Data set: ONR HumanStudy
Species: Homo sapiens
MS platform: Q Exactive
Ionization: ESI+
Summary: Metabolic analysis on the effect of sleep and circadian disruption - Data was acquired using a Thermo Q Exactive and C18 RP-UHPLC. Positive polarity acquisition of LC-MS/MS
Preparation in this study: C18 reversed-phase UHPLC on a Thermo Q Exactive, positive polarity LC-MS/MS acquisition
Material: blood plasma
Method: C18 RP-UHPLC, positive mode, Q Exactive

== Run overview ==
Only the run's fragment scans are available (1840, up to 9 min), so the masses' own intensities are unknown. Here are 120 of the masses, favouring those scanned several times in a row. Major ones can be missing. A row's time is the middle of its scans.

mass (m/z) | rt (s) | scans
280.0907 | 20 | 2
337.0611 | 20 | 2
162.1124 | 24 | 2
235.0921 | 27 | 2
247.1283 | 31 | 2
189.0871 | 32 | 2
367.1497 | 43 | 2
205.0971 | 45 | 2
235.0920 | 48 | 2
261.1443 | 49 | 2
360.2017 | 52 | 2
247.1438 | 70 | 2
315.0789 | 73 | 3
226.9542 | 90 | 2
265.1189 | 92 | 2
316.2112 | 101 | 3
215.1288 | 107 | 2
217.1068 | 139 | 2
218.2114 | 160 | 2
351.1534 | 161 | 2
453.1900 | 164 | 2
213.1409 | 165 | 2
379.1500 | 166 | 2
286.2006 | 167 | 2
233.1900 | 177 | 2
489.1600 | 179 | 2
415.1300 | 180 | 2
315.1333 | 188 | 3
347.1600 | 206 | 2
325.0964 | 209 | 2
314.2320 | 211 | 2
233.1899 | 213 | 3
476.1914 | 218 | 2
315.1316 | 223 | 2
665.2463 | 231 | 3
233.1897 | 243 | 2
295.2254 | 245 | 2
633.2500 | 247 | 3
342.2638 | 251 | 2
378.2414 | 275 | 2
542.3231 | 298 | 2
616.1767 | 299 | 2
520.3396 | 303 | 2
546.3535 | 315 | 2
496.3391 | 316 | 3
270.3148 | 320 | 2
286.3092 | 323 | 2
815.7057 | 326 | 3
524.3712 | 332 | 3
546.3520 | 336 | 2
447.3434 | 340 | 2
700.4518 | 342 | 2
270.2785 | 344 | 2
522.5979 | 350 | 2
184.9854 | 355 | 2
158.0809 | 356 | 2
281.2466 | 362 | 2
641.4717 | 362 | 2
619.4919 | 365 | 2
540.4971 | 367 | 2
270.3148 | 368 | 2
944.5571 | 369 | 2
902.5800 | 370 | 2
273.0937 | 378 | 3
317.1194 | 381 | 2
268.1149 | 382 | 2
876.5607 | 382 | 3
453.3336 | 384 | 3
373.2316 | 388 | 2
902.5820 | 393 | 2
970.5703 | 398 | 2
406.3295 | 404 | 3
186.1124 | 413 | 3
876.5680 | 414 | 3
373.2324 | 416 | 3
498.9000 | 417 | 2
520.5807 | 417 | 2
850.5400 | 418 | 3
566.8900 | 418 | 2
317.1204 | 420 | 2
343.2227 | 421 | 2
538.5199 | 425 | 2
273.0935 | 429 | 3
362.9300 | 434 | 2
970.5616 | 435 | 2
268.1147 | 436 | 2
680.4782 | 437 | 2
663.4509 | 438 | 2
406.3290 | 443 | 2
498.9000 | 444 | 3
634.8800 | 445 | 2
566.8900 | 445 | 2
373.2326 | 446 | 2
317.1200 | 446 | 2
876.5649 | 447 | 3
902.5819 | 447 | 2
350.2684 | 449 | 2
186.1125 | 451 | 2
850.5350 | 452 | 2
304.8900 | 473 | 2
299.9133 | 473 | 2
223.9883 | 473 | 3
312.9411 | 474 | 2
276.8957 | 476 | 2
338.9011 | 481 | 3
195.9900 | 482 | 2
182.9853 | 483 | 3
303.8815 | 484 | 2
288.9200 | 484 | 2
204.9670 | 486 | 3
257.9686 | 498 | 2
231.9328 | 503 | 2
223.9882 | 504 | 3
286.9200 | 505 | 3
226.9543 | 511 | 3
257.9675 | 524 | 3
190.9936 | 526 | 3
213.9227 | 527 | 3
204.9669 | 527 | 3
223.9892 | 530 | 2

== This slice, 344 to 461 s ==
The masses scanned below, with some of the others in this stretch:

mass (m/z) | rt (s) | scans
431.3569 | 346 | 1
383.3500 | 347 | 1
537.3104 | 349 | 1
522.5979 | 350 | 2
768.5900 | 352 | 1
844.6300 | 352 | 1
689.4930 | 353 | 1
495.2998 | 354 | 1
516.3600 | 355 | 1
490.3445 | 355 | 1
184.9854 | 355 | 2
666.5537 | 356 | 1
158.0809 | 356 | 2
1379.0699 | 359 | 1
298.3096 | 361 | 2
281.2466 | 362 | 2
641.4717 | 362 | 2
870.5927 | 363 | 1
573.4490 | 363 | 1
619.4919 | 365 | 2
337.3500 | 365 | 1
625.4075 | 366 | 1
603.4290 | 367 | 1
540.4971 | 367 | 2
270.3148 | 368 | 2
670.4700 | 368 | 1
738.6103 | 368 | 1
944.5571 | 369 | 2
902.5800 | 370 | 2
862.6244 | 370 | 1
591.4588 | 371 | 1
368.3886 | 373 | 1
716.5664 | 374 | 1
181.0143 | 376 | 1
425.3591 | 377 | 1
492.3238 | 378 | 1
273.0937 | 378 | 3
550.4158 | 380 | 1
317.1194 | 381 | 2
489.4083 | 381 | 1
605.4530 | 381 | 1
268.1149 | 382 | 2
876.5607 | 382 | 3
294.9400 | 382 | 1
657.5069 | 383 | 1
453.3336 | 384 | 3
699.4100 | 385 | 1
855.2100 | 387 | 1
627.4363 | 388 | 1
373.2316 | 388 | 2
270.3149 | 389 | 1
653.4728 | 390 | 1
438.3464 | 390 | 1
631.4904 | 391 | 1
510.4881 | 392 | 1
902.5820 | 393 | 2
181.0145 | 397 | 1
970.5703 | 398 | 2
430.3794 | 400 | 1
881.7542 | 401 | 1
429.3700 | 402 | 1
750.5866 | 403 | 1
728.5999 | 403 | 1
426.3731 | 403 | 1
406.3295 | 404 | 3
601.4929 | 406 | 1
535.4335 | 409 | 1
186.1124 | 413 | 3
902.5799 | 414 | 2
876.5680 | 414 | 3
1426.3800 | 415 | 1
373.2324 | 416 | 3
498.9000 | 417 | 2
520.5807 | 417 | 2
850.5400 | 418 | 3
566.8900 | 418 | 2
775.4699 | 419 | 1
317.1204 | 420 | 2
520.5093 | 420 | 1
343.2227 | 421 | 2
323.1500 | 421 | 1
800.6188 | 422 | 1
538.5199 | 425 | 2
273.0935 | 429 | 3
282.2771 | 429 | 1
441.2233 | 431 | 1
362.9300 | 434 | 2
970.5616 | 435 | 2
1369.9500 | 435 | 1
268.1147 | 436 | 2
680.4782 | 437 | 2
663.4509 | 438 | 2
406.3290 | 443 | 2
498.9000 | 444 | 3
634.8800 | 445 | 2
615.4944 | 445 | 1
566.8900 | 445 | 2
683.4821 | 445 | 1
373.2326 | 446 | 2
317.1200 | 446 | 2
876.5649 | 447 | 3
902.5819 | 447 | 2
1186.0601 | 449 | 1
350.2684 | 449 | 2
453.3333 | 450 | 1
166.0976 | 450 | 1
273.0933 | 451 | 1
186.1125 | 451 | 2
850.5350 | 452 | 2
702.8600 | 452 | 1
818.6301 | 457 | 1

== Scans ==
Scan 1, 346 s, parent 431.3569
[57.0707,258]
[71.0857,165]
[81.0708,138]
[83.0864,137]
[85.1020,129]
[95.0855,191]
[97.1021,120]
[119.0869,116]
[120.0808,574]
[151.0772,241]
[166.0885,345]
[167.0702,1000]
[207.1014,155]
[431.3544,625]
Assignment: Fragments with one fitting formula: 120.0808 C8H10N+, 97.1021 C7H13+, 95.0855 C7H11+, 85.1020 C6H13+, 83.0864 C6H11+, 81.0708 C6H9+, 71.0857 C5H11+, 57.0707 C4H9+. Often a marker: 120.0808 (phenylalanine immonium); isomers are possible.

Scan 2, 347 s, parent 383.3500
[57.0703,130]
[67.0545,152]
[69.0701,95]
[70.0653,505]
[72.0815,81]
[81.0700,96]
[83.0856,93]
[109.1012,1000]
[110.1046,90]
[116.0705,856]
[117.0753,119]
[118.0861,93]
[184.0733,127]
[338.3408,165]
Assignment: Fragments with one fitting formula: 118.0861 C5H12NO2+, 116.0705 C5H10NO2+, 109.1012 C8H13+, 83.0856 C6H11+, 81.0700 C6H9+, 72.0815 C4H10N+, 70.0653 C4H8N+, 69.0701 C5H9+, 67.0545 C5H7+, 57.0703 C4H9+. Often a marker: 70.0653 (proline immonium); isomers are possible.

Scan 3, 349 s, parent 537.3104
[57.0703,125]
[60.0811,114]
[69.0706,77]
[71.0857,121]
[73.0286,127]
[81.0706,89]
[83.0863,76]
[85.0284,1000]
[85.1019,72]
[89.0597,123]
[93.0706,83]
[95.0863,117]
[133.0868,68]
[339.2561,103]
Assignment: Fragments with one fitting formula: 133.0868 C6H13O3+, 95.0863 C7H11+, 93.0706 C7H9+, 89.0597 C4H9O2+, 85.1019 C6H13+, 85.0284 C4H5O2+, 83.0863 C6H11+, 81.0706 C6H9+, 73.0286 C3H5O2+, 71.0857 C5H11+, 69.0706 C5H9+, 60.0811 C3H10N+, 57.0703 C4H9+. Often a marker: 85.0284 (the acylcarnitine marker); isomers are possible.

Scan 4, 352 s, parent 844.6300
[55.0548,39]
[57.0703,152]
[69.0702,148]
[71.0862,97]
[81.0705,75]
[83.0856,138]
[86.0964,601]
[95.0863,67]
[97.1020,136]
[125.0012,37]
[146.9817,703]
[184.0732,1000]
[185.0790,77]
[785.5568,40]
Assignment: Fragments with one fitting formula: 97.1020 C7H13+, 95.0863 C7H11+, 86.0964 C5H12N+, 83.0856 C6H11+, 81.0705 C6H9+, 71.0862 C5H11+, 69.0702 C5H9+, 57.0703 C4H9+.

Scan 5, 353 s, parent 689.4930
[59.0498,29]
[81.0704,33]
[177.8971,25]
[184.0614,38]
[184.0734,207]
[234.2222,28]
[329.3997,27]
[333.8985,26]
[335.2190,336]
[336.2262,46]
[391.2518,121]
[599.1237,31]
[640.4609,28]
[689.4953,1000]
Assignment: Fragments with one fitting formula: 81.0704 C6H9+, 59.0498 C3H7O+.

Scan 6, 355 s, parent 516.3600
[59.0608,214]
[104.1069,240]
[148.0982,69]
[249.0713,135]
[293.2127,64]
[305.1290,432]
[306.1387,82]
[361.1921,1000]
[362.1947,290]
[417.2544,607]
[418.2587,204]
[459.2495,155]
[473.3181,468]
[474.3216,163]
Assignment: Fragments with one fitting formula: 104.1069 C5H14NO+, 59.0608 C2H7N2+. Often a marker: 104.1069 (choline); isomers are possible.

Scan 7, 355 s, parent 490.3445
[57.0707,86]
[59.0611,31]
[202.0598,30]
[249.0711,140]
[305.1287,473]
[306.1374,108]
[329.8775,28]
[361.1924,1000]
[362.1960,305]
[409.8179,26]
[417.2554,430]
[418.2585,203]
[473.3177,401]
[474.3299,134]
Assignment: Tentative composition C29H49NO3P+. (p = 0.78).
Peak formulas, by exact mass:
  473.3177 C29H46O3P+ (loss of NH3)
  417.2554 C25H38O3P+ (loss of C4H11N)
  361.1924 C21H30O3P+
  306.1374 C17H23O3P+•
  305.1287 C17H22O3P+
  57.0707 C4H9+

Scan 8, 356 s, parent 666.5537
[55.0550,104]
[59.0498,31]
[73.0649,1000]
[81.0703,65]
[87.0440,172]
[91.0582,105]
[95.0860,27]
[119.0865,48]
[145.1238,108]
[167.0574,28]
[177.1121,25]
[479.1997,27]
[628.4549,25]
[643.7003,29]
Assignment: Candidate ion formulas, none certain: C36H76NO9+, score 0.14. Fragments with one fitting formula: 87.0440 C4H7O2+, 81.0703 C6H9+, 73.0649 C4H9O+, 55.0550 C4H7+.

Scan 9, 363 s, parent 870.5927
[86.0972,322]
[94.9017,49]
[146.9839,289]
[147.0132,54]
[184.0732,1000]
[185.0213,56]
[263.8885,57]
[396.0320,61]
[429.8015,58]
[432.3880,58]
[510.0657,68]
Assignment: Tentative composition C49H86NNaO8P+. (p = 0.83). Class: Glycerophospholipids.
Peak formulas, by exact mass:
  146.9839 C4H4O4P+
  86.0972 C5H12N+

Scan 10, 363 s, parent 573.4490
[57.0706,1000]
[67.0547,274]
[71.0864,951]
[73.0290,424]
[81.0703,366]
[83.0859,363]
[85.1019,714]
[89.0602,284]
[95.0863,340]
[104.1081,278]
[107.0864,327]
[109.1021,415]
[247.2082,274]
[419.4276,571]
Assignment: Fragments with one fitting formula: 107.0864 C8H11+, 95.0863 C7H11+, 89.0602 C4H9O2+, 85.1019 C6H13+, 83.0859 C6H11+, 81.0703 C6H9+, 73.0290 C3H5O2+, 71.0864 C5H11+, 67.0547 C5H7+, 57.0706 C4H9+. Often a marker: 89.0602 (polyethylene glycol unit); isomers are possible.

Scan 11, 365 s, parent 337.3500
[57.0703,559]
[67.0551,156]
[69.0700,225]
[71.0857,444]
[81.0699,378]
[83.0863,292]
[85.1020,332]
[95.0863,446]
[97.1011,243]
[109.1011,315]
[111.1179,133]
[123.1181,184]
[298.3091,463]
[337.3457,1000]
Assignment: Fragments with one fitting formula: 109.1011 C8H13+, 97.1011 C7H13+, 95.0863 C7H11+, 85.1020 C6H13+, 83.0863 C6H11+, 81.0699 C6H9+, 71.0857 C5H11+, 69.0700 C5H9+, 67.0551 C5H7+, 57.0703 C4H9+.

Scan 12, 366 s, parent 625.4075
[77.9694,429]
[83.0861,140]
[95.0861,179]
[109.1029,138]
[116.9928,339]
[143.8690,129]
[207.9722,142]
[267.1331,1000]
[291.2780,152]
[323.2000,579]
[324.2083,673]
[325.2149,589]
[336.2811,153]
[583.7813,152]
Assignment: Fragments with one fitting formula: 95.0861 C7H11+, 83.0861 C6H11+.

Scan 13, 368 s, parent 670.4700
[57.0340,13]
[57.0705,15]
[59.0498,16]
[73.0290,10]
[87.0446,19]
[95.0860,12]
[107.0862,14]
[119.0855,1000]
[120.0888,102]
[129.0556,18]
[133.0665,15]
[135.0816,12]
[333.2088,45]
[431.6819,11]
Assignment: Tentative composition C40H64NO7+. (p = 0.77).
Peak formulas, by exact mass:
  119.0855 C9H11+

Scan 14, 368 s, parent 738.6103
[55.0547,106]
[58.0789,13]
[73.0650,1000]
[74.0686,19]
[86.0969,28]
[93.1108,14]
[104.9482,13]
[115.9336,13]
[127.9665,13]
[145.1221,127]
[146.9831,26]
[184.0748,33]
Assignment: Fragments with one fitting formula: 73.0650 C4H9O+, 55.0547 C4H7+.

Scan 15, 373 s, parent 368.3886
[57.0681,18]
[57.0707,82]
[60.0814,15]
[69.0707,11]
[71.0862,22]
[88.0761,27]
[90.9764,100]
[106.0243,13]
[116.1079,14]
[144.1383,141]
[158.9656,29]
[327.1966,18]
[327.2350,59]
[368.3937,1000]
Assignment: Fragments with one fitting formula: 88.0761 C4H10NO+, 71.0862 C5H11+, 69.0707 C5H9+, 60.0814 C3H10N+, 57.0707 C4H9+.

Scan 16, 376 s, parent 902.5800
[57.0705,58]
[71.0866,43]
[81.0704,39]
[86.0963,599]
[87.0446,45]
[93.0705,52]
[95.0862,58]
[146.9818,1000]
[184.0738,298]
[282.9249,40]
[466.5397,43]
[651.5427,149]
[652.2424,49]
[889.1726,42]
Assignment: Fragments with one fitting formula: 95.0862 C7H11+, 93.0705 C7H9+, 86.0963 C5H12N+, 57.0705 C4H9+.

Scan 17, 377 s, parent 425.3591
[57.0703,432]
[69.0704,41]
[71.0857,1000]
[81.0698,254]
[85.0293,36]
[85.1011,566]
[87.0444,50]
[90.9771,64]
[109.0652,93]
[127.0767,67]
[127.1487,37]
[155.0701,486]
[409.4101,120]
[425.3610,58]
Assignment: Likely DINCH, CC(C)CCCCCCOC(=O)C1CCCCC1C(=O)OCCCCCCC(C)C (C26H48O4, [M+H]+). (p = 0.77).
Possible structures for C26H48O4 [M+H]+ (probability):
  77% DINCH, CC(C)CCCCCCOC(=O)C1CCCCC1C(=O)OCCCCCCC(C)C
  6% CC(C)CCCCCCCOC(=O)C1CCCCC1C(=O)OCCCCCC(C)C
  3% CC(C)CCCCCCCCCCOC(=O)C1CCCCC1C(=O)OCCC(C)C
  14% something else
Peak formulas, by exact mass:
  425.3610 precursor
  155.0701 C8H11O3+
  109.0652 C7H9O+
  87.0444 C4H7O2+
  85.1011 C6H13+
  81.0698 C6H9+
  71.0857 C5H11+
  69.0704 C5H9+
  57.0703 C4H9+

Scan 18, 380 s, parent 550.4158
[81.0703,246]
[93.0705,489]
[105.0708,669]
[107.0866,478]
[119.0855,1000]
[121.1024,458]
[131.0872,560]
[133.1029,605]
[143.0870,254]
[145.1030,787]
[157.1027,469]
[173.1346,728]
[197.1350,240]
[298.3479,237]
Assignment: Fragments with one fitting formula: 119.0855 C9H11+, 105.0708 C8H9+, 93.0705 C7H9+, 81.0703 C6H9+.

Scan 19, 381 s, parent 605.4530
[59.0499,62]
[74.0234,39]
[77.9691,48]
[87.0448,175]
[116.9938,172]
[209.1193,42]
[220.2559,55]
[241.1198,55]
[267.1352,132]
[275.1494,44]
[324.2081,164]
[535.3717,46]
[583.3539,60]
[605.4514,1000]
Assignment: Candidate ion formulas, none certain: C35H61N2O6+, score 0.19. Fragments with one fitting formula: 87.0448 C4H7O2+, 74.0234 C2H4NO2+, 59.0499 C3H7O+.

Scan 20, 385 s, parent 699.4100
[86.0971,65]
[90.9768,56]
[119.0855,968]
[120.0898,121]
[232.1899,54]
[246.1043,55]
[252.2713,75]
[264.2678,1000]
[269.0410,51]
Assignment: Candidate ion formulas, none certain: C42H56FN4O2S+, score 0.14. Fragments with one fitting formula: 119.0855 C9H11+, 86.0971 C5H12N+.

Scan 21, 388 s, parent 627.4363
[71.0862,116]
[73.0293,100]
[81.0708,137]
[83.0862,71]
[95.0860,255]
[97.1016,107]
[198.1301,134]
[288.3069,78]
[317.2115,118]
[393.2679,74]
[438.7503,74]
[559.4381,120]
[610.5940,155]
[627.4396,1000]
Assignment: Fragments with one fitting formula: 97.1016 C7H13+, 95.0860 C7H11+, 83.0862 C6H11+, 81.0708 C6H9+, 73.0293 C3H5O2+, 71.0862 C5H11+.

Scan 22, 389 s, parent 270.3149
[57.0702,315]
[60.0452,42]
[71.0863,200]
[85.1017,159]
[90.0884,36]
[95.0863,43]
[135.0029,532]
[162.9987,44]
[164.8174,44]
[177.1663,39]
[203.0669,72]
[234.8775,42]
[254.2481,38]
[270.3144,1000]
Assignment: Ion formula C18H40N+; adduct and structure open. (p = 0.98). Class: Organonitrogen compounds. A better scan would help confirm this.
Peak formulas, by exact mass:
  270.3144 precursor
  85.1017 C6H13+
  71.0863 C5H11+
  57.0702 C4H9+

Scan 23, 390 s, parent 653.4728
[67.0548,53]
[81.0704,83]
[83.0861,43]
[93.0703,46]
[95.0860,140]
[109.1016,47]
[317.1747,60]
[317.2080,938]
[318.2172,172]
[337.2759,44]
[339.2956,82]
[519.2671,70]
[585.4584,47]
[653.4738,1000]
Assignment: Ion C39H66NaO6+, likely [M+Na]+ of C39H66O6; structure open. (p = 0.72).
Peak formulas, by exact mass:
  653.4738 precursor
  317.2080 C18H30NaO3+
  317.1747 C19H25O4+
  109.1016 C8H13+
  95.0860 C7H11+
  93.0703 C7H9+
  83.0861 C6H11+
  81.0704 C6H9+
  67.0548 C5H7+

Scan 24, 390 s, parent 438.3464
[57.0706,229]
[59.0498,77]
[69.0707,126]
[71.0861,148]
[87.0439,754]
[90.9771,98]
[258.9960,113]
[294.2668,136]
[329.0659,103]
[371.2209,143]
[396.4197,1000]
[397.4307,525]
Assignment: Fragments with one fitting formula: 87.0439 C4H7O2+, 71.0861 C5H11+, 69.0707 C5H9+, 59.0498 C3H7O+, 57.0706 C4H9+.

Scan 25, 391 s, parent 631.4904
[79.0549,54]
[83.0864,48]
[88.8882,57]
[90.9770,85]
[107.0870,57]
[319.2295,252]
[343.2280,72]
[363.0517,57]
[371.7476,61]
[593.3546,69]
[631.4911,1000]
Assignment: Elutes with scan 23, and together they fit one molecule, C39H66O6, as [M+Na]+ there and [M+H]+ here. The ion is then C39H67O6+.

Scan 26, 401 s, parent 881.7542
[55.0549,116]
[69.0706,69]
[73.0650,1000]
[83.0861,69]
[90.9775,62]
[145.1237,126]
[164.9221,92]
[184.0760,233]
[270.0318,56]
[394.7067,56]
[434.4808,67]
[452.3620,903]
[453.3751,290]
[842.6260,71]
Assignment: Fragments with one fitting formula: 83.0861 C6H11+, 73.0650 C4H9O+, 69.0706 C5H9+, 55.0549 C4H7+.

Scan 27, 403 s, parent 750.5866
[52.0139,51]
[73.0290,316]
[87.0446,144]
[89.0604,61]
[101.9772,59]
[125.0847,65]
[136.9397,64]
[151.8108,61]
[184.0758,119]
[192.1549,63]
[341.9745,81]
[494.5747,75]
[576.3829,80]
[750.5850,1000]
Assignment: Fragments with one fitting formula: 89.0604 C4H9O2+, 87.0446 C4H7O2+, 73.0290 C3H5O2+. Often a marker: 89.0604 (polyethylene glycol unit); isomers are possible.

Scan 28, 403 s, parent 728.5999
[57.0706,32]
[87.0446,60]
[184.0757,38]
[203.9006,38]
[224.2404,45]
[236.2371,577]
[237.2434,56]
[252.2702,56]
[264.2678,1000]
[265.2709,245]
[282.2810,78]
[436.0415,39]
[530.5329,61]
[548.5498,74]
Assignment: Level 3: HexCer 36:1;O2 | C42H81NO8 | [M+H]+. Sum composition; the individual chains are not resolved.
Peak formulas, by exact mass:
  264.2678 C18H34N+
  236.2371 C16H30N+
  87.0446 C4H7O2+

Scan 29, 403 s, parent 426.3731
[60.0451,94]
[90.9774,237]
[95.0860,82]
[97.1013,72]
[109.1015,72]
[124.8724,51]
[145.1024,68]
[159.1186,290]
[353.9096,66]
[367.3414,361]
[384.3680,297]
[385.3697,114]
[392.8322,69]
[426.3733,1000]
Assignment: Fragments with one fitting formula: 109.1015 C8H13+, 97.1013 C7H13+, 95.0860 C7H11+, 60.0451 C2H6NO+.

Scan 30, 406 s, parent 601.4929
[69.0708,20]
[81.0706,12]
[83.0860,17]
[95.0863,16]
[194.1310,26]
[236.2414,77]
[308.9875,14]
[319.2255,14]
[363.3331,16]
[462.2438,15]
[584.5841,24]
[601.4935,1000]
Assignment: Fragments with one fitting formula: 95.0863 C7H11+, 83.0860 C6H11+, 81.0706 C6H9+, 69.0708 C5H9+.

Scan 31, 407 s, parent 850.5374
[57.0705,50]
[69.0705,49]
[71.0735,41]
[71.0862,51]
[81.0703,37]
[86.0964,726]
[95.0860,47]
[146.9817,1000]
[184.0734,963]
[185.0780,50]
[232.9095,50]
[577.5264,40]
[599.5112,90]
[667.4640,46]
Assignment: Fragments with one fitting formula: 86.0964 C5H12N+, 71.0862 C5H11+.

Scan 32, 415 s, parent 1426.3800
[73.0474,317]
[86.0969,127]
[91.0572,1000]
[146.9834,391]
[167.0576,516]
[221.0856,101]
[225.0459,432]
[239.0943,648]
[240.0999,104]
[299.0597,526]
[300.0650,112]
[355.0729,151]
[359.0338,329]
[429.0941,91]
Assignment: Reads as siloxane background ion. (p = 0.95)

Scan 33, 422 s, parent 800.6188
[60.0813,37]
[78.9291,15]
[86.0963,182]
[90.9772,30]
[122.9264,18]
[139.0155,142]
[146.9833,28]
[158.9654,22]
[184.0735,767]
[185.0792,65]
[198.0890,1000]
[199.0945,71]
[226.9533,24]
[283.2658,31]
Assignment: Tentatively CCCCCCCCC=CCCCCCCCC(=O)OCC(COP(=O)(OC)OCC[N+](C)(C)C)OC(=O)CCCCCCCC=CCCCCCCCC or a related isomer (C45H87NO8P, [M]+). (p = 0.58).
Peak formulas, by exact mass:
  198.0890 C6H17NO4P+
  184.0735 C5H15NO4P+
  139.0155 C3H8O4P+
  86.0963 C5H12N+

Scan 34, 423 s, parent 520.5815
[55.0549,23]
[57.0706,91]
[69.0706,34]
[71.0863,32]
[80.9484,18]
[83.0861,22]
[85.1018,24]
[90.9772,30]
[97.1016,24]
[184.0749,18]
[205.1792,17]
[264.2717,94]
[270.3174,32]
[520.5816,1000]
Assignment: Fragments with one fitting formula: 97.1016 C7H13+, 85.1018 C6H13+, 83.0861 C6H11+, 71.0863 C5H11+, 69.0706 C5H9+, 57.0706 C4H9+, 55.0549 C4H7+.

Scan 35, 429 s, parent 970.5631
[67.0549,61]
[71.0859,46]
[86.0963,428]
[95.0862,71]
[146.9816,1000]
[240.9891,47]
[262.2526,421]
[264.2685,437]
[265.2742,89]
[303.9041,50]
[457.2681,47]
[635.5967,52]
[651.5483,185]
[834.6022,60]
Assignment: Fragments with one fitting formula: 95.0862 C7H11+, 86.0963 C5H12N+, 67.0549 C5H7+. Often a marker: 86.0963 (leucine or isoleucine immonium); isomers are possible.

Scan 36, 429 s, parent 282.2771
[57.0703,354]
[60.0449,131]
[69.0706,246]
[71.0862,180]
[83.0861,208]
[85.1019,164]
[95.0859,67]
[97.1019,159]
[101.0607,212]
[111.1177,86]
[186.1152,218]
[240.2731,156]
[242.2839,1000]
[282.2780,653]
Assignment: Tentative composition C18H36NO+. May be an in-source fragment. (p = 0.61).
Peak formulas, by exact mass:
  282.2780 precursor
  111.1177 C8H15+
  97.1019 C7H13+
  95.0859 C7H11+
  85.1019 C6H13+
  83.0861 C6H11+
  71.0862 C5H11+
  69.0706 C5H9+
  60.0449 C2H6NO+
  57.0703 C4H9+

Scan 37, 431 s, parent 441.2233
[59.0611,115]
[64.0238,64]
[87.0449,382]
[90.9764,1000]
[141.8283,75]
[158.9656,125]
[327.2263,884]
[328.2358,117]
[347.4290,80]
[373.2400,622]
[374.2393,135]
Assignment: Fragments with one fitting formula: 87.0449 C4H7O2+, 59.0611 C2H7N2+.

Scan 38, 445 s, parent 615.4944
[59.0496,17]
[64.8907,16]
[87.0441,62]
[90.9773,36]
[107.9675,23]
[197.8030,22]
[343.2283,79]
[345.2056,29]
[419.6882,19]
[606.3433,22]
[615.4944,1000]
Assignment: Fragments with one fitting formula: 87.0441 C4H7O2+, 59.0496 C3H7O+.

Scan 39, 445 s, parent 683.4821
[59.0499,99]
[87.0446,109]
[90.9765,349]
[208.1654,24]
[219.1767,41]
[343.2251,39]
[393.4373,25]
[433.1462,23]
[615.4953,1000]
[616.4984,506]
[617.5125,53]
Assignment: Fragments with one fitting formula: 87.0446 C4H7O2+, 59.0499 C3H7O+.

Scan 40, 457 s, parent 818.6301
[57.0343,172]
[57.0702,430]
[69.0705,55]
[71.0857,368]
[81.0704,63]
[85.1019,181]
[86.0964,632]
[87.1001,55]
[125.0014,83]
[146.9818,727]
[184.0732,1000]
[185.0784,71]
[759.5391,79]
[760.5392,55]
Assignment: Fragments with one fitting formula: 86.0964 C5H12N+, 85.1019 C6H13+, 81.0704 C6H9+, 71.0857 C5H11+, 69.0705 C5H9+, 57.0702 C4H9+, 57.0343 C3H5O+.

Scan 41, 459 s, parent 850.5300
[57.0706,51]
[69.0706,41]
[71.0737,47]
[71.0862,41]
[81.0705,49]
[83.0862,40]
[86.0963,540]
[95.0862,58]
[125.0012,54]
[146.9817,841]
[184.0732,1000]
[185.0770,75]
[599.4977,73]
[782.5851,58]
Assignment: Fragments with one fitting formula: 95.0862 C7H11+, 86.0963 C5H12N+, 57.0706 C4H9+.

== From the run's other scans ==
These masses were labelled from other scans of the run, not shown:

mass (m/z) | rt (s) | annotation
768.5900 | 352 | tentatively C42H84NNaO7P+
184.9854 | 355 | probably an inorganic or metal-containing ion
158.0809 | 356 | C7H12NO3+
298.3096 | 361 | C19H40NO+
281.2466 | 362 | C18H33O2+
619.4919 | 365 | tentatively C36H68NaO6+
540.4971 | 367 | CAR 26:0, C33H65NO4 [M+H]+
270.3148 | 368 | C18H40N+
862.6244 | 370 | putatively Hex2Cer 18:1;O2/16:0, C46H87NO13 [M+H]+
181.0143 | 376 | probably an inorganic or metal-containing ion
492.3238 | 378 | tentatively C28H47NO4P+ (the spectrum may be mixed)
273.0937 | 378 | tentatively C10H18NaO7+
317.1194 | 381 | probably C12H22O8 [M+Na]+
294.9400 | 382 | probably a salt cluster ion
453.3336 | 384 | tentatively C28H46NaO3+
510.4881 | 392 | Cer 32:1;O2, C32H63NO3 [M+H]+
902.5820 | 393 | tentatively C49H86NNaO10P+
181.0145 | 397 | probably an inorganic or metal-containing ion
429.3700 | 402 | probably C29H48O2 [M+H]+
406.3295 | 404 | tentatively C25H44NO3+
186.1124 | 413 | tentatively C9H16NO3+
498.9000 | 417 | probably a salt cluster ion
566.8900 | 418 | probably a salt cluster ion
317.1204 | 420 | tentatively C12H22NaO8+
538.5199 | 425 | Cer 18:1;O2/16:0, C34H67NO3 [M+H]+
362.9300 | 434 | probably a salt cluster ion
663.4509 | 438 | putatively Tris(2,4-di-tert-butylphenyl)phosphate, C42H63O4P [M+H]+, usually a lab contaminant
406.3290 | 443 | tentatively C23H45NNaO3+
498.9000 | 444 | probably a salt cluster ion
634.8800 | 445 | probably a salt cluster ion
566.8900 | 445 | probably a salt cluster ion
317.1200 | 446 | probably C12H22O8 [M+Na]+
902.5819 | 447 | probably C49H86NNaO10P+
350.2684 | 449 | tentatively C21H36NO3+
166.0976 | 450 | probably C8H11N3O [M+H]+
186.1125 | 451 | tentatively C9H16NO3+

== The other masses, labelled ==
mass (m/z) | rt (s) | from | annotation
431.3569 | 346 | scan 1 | unlabelled
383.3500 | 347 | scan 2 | unlabelled
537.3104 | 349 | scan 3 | unlabelled
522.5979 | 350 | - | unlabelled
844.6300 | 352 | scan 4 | unlabelled
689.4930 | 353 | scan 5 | unlabelled
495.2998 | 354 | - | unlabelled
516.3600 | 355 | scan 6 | unlabelled
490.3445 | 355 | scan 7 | tentatively C29H49NO3P+
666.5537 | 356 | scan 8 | unlabelled
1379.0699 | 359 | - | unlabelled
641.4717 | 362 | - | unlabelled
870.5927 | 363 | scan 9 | tentatively C49H86NNaO8P+
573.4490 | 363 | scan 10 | unlabelled
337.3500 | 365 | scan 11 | unlabelled
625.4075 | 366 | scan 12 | unlabelled
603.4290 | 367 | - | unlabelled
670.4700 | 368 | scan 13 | tentatively C40H64NO7+
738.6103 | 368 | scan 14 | unlabelled
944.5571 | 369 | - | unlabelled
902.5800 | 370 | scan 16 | unlabelled
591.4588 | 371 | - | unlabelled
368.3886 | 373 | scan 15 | unlabelled
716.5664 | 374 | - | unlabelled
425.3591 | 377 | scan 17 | likely DINCH, C26H48O4 [M+H]+, usually a lab contaminant
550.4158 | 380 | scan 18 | unlabelled
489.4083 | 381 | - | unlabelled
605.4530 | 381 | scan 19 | unlabelled
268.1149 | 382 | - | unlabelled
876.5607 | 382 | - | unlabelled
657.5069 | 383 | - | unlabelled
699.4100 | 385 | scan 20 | unlabelled
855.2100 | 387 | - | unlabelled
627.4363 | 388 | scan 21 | unlabelled
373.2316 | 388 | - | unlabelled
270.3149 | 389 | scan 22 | probably C18H40N+
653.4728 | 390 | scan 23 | probably C39H66O6 [M+Na]+
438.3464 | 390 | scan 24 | unlabelled
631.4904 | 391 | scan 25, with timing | probably [M+H]+ of the molecule that gives 653.4728 (C39H66O6)
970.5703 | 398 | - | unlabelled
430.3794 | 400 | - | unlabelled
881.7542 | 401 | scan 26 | unlabelled
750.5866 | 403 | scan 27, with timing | probably [M+Na]+ of the molecule that gives 728.5999 (HexCer 36:1;O2)
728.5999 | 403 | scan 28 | HexCer 36:1;O2, C42H81NO8 [M+H]+
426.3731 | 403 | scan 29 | unlabelled
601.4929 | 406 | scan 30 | unlabelled
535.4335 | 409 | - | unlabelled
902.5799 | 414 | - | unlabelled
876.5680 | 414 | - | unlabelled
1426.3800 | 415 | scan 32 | probably a siloxane background ion
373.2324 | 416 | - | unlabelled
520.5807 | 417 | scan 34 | unlabelled
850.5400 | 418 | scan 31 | unlabelled
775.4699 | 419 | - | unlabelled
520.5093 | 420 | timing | probably [M+H-H2O]+ of the molecule that gives 538.5199 (Cer 18:1;O2/16:0)
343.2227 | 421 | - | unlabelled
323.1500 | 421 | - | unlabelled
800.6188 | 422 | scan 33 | tentatively CCCCCCCCC=CCCCCCCCC(=O)OCC(COP(=O)(OC)OCC[N+](C)(C)C)OC(=O)CCCCCCCC=CCCCCCCCC or an isomer, C45H87NO8P [M]+
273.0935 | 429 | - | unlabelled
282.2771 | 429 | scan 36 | tentatively C18H36NO+
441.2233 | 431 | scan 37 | unlabelled
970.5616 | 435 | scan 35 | unlabelled
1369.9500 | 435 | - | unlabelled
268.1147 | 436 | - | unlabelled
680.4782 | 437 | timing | probably [M+NH4]+ of the molecule that gives 663.4509 (putatively Tris(2,4-di-tert-butylphenyl)phosphate), usually a lab contaminant
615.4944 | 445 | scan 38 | unlabelled
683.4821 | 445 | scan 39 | unlabelled
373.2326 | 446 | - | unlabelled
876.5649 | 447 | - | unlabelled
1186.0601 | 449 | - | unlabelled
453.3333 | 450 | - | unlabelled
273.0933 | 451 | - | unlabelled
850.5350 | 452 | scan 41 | unlabelled
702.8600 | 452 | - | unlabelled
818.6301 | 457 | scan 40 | unlabelled

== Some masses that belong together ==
- At 390 s, 2 masses probably come from one molecule, C39H66O6: 653.4728 [M+Na]+ and 631.4904 [M+H]+.
- At 403 s, 2 masses probably come from one molecule, HexCer 36:1;O2 (C42H81NO8): 728.5999 [M+H]+ and 750.5866 [M+Na]+.
- At 425 s, 2 masses probably come from one molecule, Cer 18:1;O2/16:0 (C34H67NO3): 538.5199 [M+H]+ and 520.5093 [M+H-H2O]+.
- At 438 s, 2 masses probably come from one molecule, putatively Tris(2,4-di-tert-butylphenyl)phosphate (C42H63O4P), usually a lab contaminant: 663.4509 [M+H]+ and 680.4782 [M+NH4]+.